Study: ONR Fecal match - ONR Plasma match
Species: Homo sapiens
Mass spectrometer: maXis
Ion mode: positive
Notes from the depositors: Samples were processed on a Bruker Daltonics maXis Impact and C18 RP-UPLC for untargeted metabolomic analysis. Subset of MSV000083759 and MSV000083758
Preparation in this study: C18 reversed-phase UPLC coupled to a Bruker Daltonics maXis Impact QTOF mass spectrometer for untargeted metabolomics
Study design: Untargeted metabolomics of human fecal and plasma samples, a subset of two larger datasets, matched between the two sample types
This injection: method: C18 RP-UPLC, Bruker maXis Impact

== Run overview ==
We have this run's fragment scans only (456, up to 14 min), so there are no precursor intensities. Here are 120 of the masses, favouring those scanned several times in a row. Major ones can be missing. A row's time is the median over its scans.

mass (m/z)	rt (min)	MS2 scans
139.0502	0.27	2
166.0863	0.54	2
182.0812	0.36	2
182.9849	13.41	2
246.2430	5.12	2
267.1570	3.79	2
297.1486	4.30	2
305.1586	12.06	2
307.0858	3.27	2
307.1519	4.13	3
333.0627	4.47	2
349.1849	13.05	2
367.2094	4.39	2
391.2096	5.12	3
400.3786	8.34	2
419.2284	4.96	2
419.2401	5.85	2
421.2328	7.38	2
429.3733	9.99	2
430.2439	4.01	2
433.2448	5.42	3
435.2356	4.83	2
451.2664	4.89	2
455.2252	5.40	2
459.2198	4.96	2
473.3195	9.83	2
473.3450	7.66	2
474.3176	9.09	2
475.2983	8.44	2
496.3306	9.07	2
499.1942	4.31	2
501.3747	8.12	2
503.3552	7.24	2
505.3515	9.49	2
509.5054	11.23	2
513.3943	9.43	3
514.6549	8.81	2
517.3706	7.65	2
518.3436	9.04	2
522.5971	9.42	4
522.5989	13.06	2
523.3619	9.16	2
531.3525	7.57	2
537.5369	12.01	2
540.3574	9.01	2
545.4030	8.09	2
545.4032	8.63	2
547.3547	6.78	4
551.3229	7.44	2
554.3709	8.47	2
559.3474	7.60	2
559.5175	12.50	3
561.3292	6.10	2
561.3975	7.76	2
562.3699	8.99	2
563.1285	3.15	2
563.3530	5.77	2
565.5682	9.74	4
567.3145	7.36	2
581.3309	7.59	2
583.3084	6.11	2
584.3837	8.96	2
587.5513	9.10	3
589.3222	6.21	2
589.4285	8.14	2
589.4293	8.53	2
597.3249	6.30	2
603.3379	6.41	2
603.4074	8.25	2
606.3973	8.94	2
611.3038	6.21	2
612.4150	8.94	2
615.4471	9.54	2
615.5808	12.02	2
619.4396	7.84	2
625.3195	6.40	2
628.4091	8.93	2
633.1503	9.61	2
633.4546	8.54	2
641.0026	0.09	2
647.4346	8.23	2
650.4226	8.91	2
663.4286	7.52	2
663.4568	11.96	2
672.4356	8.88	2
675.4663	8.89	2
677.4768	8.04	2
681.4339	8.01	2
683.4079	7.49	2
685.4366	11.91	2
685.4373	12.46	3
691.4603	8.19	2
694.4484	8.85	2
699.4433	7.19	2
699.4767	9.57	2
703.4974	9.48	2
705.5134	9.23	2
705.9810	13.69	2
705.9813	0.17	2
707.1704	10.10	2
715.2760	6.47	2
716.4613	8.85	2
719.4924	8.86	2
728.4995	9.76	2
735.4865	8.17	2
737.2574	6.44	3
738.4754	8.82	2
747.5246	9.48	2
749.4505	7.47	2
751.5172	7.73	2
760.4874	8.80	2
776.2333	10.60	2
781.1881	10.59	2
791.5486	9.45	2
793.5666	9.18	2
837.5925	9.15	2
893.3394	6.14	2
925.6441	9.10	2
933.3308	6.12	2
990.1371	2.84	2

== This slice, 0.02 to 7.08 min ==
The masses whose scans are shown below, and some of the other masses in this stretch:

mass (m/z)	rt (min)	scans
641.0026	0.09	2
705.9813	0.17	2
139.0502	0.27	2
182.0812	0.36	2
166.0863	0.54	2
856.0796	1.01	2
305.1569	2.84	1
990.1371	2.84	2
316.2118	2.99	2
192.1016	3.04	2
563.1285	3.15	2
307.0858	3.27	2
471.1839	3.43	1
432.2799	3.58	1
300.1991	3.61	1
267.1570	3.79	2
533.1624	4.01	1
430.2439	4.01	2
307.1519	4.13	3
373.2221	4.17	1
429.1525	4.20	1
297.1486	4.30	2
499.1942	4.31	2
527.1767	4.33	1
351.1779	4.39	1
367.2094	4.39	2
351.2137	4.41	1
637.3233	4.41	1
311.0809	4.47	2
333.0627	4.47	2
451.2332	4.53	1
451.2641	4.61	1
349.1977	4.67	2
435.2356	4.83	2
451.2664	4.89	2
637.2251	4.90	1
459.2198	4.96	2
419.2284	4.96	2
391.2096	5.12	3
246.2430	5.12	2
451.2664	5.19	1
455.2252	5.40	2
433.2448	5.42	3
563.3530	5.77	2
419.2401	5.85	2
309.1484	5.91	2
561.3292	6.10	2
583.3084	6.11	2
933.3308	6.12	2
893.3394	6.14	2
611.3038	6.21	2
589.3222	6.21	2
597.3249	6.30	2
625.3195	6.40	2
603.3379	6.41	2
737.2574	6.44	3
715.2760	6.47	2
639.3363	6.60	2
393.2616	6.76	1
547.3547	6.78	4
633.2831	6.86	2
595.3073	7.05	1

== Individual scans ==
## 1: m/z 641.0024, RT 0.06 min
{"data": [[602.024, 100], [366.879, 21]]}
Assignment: Reads as inorganic or metal-containing ion. This scan alone may not settle the call.

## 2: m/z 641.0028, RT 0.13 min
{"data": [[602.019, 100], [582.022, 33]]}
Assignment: Reads as inorganic or metal-containing ion. This scan alone may not settle the call.

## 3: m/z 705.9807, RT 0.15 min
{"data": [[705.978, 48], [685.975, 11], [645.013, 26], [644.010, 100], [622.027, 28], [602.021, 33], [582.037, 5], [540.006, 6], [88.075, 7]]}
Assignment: Mass differences fit HF to 685.975. Fragments with one fitting formula: 88.075 C4H10NO+. Formula: undetermined. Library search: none.

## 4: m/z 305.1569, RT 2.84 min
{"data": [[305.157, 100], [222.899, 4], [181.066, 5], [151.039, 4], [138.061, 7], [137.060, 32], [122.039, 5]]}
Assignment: Formula: undetermined. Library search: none.

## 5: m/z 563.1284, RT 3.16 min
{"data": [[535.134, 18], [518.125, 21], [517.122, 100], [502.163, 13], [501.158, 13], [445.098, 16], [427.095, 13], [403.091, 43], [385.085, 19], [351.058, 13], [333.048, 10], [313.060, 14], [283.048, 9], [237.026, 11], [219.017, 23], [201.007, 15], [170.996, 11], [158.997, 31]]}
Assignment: Mass differences fit CO to 535.134, CH2O2 to 517.122. Formula: undetermined. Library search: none.

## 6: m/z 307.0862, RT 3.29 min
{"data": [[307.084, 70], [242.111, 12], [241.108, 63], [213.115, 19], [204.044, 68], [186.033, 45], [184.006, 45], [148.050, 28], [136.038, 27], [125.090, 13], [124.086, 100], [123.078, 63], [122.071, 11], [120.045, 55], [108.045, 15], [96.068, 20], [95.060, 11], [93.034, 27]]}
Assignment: Likely Cc1cc(C)nc(NS(=O)(=O)c2ccc(NC=O)cc2)n1 (C13H14N4O3S, [M+H]+).
Annotated peaks:
93.034 C6H5O+
95.060 C5H7N2+
108.045 C6H6NO+
120.045 C7H6NO+ (*c1ccc(NC=O)cc1)
122.071 C6H8N3+ (*Nc1nc(C)cc(C)n1)
124.086 C6H10N3+ (*Nc1nc(C)cc(C)n1)
136.038 C7H6NO2+
148.050 C7H6N3O+
184.006 C7H6NO3S+ (*S(=O)(=O)c1ccc(NC=O)cc1)
186.033 C6H8N3O2S+ (*S(=O)(=O)Nc1nc(C)cc(C)n1)
204.044 C6H10N3O3S+
241.108 C13H13N4O+ (loss of H2O2S)
307.084 C13H15N4O3S+ precursor
Chance of each structure for C13H14N4O3S [M+H]+:
72% Cc1cc(C)nc(NS(=O)(=O)c2ccc(NC=O)cc2)n1
28% something else

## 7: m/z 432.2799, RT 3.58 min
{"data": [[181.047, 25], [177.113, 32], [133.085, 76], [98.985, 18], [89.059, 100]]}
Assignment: Composition C18H42NO10+; not identified further. This scan alone may not settle the call.
Annotated peaks:
89.059 C4H9O2+
133.085 C6H13O3+

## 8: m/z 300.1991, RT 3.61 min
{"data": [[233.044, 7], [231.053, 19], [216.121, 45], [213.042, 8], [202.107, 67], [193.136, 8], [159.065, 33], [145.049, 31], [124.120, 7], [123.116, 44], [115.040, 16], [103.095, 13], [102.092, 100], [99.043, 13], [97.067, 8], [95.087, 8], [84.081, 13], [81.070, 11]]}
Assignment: Probably not a sample metabolite as such: magnesium adduct ion, MgC12H31NO4Na+.

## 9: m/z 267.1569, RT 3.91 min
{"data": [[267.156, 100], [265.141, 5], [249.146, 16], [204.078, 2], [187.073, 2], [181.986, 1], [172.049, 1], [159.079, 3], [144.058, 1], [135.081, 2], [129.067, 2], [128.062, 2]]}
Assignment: Ion C13H24NaO4+, likely [M+Na]+ of C13H24O4; structure open.
Annotated peaks:
135.081 C9H11O+
249.146 C13H22NaO3+ (loss of H2O)
267.156 C13H24NaO4+ precursor
Chance of each structure for C13H24O4 [M+Na]+:
20% Brassylic acid, O=C(O)CCCCCCCCCCCC(=O)O
80% something else

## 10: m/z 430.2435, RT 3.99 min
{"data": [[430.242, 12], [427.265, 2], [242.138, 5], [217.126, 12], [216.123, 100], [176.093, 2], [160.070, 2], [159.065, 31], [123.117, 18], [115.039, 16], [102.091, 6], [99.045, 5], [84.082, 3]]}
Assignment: Likely COC(=O)CCC(=O)OCCN1C(C)(C)CC(OC(=O)CCC(=O)OC)CC1(C)C (C21H35NO8, [M+H]+).
Annotated peaks:
102.091 C5H12NO+
115.039 C5H7O3+ (*C(=O)CCC(=O)OC)
123.117 C9H15+
159.065 C7H11O4+ (*CCOC(=O)CCC(=O)OC)
216.123 C10H18NO4+
242.138 C12H20NO4+
430.242 C21H36NO8+ precursor
Chance of each structure for C21H35NO8 [M+H]+:
78% COC(=O)CCC(=O)OCCN1C(C)(C)CC(OC(=O)CCC(=O)OC)CC1(C)C
22% something else

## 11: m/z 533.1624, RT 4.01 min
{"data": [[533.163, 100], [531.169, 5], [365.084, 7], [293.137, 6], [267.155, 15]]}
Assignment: Ion formula probably C24H30NaO12+.
Annotated peaks:
267.155 C13H24NaO4+
533.163 C24H30NaO12+ precursor

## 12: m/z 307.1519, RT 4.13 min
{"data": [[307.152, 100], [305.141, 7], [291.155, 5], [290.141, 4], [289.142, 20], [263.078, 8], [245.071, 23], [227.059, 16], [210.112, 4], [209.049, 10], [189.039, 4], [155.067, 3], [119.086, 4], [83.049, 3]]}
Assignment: Ion C15H24NaO5+, likely [M+Na]+ of C15H24O5; structure open.

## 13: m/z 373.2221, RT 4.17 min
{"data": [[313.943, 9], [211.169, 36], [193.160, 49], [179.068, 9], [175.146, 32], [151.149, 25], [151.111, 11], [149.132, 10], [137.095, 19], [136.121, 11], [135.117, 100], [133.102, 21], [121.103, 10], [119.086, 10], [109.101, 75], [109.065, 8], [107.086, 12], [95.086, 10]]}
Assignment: Ion C19H33O7+, likely [M+H]+ of C19H32O7; structure open.
Annotated peaks:
95.086 C7H11+
107.086 C8H11+
109.065 C7H9O+
109.101 C8H13+
119.086 C9H11+
133.102 C10H13+
135.117 C10H15+
137.095 C9H13O+
149.132 C11H17+
151.111 C10H15O+
151.149 C11H19+
175.146 C13H19+
211.169 C13H23O2+
Chance of each structure for C19H32O7 [M+H]+:
12% CC1=CC(=O)CC(C)(C)C1CCC(C)OC1OC(CO)C(O)C(O)C1O
88% something else

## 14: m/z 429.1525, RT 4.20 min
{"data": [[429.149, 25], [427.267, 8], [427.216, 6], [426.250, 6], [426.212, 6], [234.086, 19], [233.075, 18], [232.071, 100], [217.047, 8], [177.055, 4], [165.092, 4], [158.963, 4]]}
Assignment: Tentatively COc1cc(C(O)C(CO)Oc2c(OC)cc(C=CCO)cc2OC)ccc1O (C21H26O8, [M+Na]+).
Annotated peaks:
165.092 C10H13O2+
429.149 C21H26NaO8+ precursor
Chance of each structure for C21H26O8 [M+Na]+:
57% COc1cc(C(O)C(CO)Oc2c(OC)cc(C=CCO)cc2OC)ccc1O
4% COc1ccc(C(O)C(CO)Oc2c(OC)cc(C=CCO)cc2OC)cc1O
39% something else

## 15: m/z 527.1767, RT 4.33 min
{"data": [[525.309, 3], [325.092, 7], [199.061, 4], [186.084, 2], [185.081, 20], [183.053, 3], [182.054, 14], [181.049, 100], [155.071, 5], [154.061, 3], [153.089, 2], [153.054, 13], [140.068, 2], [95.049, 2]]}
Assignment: Tentatively COc1cc(C(=O)OCC2OC(Oc3cc(OC)c(OC)c(OC)c3)C(O)C(O)C2O)cc(OC)c1O or a related isomer (C24H30O13, [M+H]+). Class: Tannins.
Annotated peaks:
153.054 C8H9O3+
155.071 C8H11O3+
181.049 C9H9O4+
185.081 C9H13O4+
199.061 C9H11O5+
325.092 C15H17O8+
Chance of each structure for C24H30O13 [M+H]+:
12% COc1cc(C(=O)OCC2OC(Oc3cc(OC)c(OC)c(OC)c3)C(O)C(O)C2O)cc(OC)c1O
4% COc1cc(OC)c(OC2OC(COC(=O)c3cc(OC)c(O)c(OC)c3)C(O)C(O)C2O)c(OC)c1 (in silico)
84% something else

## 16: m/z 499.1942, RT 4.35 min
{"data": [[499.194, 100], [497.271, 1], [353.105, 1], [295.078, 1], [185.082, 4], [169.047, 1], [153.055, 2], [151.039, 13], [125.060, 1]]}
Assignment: Candidate ion formulas, none certain: C20H36O12P+, score 0.21. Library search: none.

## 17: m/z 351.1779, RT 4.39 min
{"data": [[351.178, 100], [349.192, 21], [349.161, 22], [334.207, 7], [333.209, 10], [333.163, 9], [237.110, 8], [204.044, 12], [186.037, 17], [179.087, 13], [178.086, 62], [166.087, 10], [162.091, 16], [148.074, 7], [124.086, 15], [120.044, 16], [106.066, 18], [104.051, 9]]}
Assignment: Composition C17H28NaO6+; not identified further. This scan alone may not settle the call.

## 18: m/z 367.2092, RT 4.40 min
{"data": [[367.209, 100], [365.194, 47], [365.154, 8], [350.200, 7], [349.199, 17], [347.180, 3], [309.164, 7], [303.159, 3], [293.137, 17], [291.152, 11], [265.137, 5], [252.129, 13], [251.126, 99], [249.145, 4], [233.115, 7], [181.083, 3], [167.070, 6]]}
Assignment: Ion C18H32NaO6+, likely [M+Na]+ of C18H32O6; structure open.
Annotated peaks:
167.070 C9H11O3+
233.115 C12H18NaO3+
249.145 C13H22NaO3+
251.126 C12H20NaO4+
293.137 C14H22NaO5+ (loss of C4H10O)
309.164 C15H26NaO5+ (loss of C3H6O)
349.199 C18H30NaO5+ (loss of H2O)
367.209 C18H32NaO6+ precursor

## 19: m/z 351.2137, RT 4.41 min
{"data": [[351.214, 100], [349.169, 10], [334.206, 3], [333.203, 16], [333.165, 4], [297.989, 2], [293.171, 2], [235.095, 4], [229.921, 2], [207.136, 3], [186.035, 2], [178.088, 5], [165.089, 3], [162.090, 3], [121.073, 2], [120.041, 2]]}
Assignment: Ion formula probably C18H32NaO5+. Another ion of the same compound would help confirm this.

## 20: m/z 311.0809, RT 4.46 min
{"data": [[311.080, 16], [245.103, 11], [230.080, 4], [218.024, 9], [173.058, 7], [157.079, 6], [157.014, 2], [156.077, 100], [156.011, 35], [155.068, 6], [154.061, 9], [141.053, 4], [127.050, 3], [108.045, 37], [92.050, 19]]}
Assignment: Likely Sulfadimethoxine, COc1cc(NS(=O)(=O)c2ccc(N)cc2)nc(OC)n1 (C12H14N4O4S, [M+H]+).
Annotated peaks:
92.050 C6H6N+ (*c1ccc(N)cc1)
108.045 C6H6NO+
141.053 C7H9O3+
154.061 C6H8N3O2+ (*Nc1cc(OC)nc(OC)n1)
156.011 C6H6NO2S+ (*S(=O)(=O)c1ccc(N)cc1)
156.077 C6H10N3O2+ (*Nc1cc(OC)nc(OC)n1)
218.024 C6H8N3O4S+ (*S(=O)(=O)Nc1cc(OC)nc(OC)n1)
245.103 C12H13N4O2+ (loss of H2O2S)
311.080 C12H15N4O4S+ precursor
Chance of each structure for C12H14N4O4S [M+H]+:
79% Sulfadimethoxine, COc1cc(NS(=O)(=O)c2ccc(N)cc2)nc(OC)n1
9% sulphamoprine, COc1cc(OC)nc(NS(=O)(=O)c2ccc(N)cc2)n1
5% Sulfadoxine, COc1ncnc(NS(=O)(=O)c2ccc(N)cc2)c1OC
7% something else

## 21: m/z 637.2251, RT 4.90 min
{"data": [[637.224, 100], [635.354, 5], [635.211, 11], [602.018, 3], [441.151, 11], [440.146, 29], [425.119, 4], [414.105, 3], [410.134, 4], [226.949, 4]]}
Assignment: Tentatively buddlenol C, COc1cc(C(O)C(CO)Oc2c(OC)cc(C3OCC4C(c5cc(OC)c(O)c(OC)c5)OCC34)cc2OC)ccc1O or a related isomer (C32H38O12, [M+Na]+).
Chance of each structure for C32H38O12 [M+Na]+:
20% buddlenol C, COc1cc(C(O)C(CO)Oc2c(OC)cc(C3OCC4C(c5cc(OC)c(O)c(OC)c5)OCC34)cc2OC)ccc1O
3% COc1cc(C2OCC3C(c4cc(OC)c(OC(CO)C(O)c5cccc(O)c5OC)c(OC)c4)OCC23)cc(OC)c1O
77% something else

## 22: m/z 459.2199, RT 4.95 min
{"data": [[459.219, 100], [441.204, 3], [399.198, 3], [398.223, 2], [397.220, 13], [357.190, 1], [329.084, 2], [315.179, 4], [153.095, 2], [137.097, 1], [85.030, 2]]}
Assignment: Ion C20H36NaO10+, likely [M+Na]+ of C20H36O10; structure open.
Annotated peaks:
137.097 C9H13O+
315.179 C16H27O6+
329.084 C12H18NaO9+
397.220 C19H34NaO7+ (loss of CH2O3)
399.198 C18H32NaO8+ (loss of C2H4O2)
441.204 C20H34NaO9+ (loss of H2O)
459.219 C20H36NaO10+ precursor
Chance of each structure for C20H36O10 [M+Na]+:
43% CCCCCC(CC)OC1OC(COC(=O)CC(C)(O)CC(=O)O)C(O)C(O)C1O
5% CCCCCCCCOC1OC(COC(=O)CC(C)(O)CC(=O)O)C(O)C(O)C1O (in silico)
52% something else

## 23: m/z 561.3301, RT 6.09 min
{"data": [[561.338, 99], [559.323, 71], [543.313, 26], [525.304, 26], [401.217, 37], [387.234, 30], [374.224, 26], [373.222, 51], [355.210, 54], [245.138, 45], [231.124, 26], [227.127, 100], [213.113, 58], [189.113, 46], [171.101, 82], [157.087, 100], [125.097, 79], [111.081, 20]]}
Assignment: Fragments with one fitting formula: 125.097 C8H13O+. Formula: undetermined. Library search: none.

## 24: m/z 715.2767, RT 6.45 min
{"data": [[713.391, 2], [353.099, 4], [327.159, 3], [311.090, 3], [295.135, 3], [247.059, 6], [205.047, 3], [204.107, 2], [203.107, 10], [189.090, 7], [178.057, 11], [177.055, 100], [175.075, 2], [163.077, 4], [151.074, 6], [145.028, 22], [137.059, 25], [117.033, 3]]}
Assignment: Ion formula probably C40H43O12+.
Annotated peaks:
137.059 C8H9O2+
145.028 C9H5O2+
151.074 C9H11O2+
177.055 C10H9O3+
189.090 C12H13O2+
203.107 C13H15O2+
247.059 C13H11O5+

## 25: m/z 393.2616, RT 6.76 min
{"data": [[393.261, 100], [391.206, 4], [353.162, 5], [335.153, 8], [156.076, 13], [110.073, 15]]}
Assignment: Ion formula probably C23H37O5+. This scan alone may not settle the call.

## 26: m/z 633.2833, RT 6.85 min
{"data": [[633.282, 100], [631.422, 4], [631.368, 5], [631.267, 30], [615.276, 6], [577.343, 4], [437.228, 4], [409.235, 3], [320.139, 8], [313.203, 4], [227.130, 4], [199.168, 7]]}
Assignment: Candidate ion formulas, none certain: C28H45N2O14+, score 0.12. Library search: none.

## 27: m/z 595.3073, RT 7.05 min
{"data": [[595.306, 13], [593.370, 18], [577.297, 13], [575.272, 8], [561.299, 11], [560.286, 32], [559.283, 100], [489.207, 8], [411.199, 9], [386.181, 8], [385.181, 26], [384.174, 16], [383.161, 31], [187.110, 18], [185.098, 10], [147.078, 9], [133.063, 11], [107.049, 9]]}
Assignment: Mass differences fit H2O to 577.297, 2 H2O to 559.283. Candidate ion formulas, none certain: C33H41F2N4O4+, score 0.11. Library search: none.

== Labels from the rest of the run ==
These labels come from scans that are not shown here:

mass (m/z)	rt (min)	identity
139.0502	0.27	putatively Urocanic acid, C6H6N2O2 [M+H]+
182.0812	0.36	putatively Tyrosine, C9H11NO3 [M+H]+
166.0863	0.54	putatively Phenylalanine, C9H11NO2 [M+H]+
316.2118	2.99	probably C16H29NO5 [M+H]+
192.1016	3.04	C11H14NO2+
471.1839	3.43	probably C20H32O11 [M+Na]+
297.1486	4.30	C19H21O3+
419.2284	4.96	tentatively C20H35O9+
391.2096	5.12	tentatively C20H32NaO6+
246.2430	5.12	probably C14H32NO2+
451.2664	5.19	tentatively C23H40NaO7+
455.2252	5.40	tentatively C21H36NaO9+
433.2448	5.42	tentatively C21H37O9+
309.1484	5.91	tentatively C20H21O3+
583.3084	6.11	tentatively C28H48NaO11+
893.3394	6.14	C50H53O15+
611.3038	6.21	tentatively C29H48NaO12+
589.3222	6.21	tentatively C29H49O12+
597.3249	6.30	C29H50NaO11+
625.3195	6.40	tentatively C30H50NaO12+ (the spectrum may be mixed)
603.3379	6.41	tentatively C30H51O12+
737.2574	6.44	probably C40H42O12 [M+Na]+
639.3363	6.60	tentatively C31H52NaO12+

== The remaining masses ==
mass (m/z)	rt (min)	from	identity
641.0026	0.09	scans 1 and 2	probably an inorganic or metal-containing ion
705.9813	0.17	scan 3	not assigned
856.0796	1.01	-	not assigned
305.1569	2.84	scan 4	not assigned
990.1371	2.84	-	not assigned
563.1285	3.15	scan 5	not assigned
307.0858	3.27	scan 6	likely Cc1cc(C)nc(NS(=O)(=O)c2ccc(NC=O)cc2)n1, C13H14N4O3S [M+H]+
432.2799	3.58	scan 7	probably C18H42NO10+
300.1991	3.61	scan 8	probably a magnesium adduct ion
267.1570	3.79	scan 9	probably C13H24O4 [M+Na]+
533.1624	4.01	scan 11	tentatively C24H30NaO12+
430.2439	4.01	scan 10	likely COC(=O)CCC(=O)OCCN1C(C)(C)CC(OC(=O)CCC(=O)OC)CC1(C)C, C21H35NO8 [M+H]+, usually a lab contaminant
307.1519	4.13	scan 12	probably C15H24O5 [M+Na]+
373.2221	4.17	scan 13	probably C19H32O7 [M+H]+
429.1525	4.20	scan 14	tentatively COc1cc(C(O)C(CO)Oc2c(OC)cc(C=CCO)cc2OC)ccc1O, C21H26O8 [M+Na]+
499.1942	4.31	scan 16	not assigned
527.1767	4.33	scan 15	tentatively COc1cc(C(=O)OCC2OC(Oc3cc(OC)c(OC)c(OC)c3)C(O)C(O)C2O)cc(OC)c1O or an isomer, C24H30O13 [M+H]+
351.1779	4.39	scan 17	probably C17H28NaO6+
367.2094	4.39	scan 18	probably C18H32O6 [M+Na]+
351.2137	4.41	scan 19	tentatively C18H32NaO5+
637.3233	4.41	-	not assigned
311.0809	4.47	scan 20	likely Sulfadimethoxine, C12H14N4O4S [M+H]+, often an added standard
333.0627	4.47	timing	probably [M+Na]+ of the molecule that gives 311.0809 (likely Sulfadimethoxine), often an added standard
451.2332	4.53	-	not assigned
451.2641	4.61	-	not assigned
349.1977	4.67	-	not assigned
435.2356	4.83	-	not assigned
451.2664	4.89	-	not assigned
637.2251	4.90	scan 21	tentatively buddlenol C or an isomer, C32H38O12 [M+Na]+
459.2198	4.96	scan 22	probably C20H36O10 [M+Na]+
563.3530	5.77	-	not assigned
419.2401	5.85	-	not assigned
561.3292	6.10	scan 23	not assigned
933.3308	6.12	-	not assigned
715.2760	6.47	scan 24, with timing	probably [M+H]+ of the molecule that gives 737.2574 (C40H42O12)
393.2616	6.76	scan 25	tentatively C23H37O5+
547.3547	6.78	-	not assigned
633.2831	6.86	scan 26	not assigned
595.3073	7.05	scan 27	not assigned

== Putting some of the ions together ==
- At 4.47 min, 2 masses probably come from one molecule, likely Sulfadimethoxine (C12H14N4O4S), often an added standard: 311.0809 [M+H]+ and 333.0627 [M+Na]+.
- At 6.44 min, 2 masses probably come from one molecule, C40H42O12: 737.2574 [M+Na]+ and 715.2760 [M+H]+.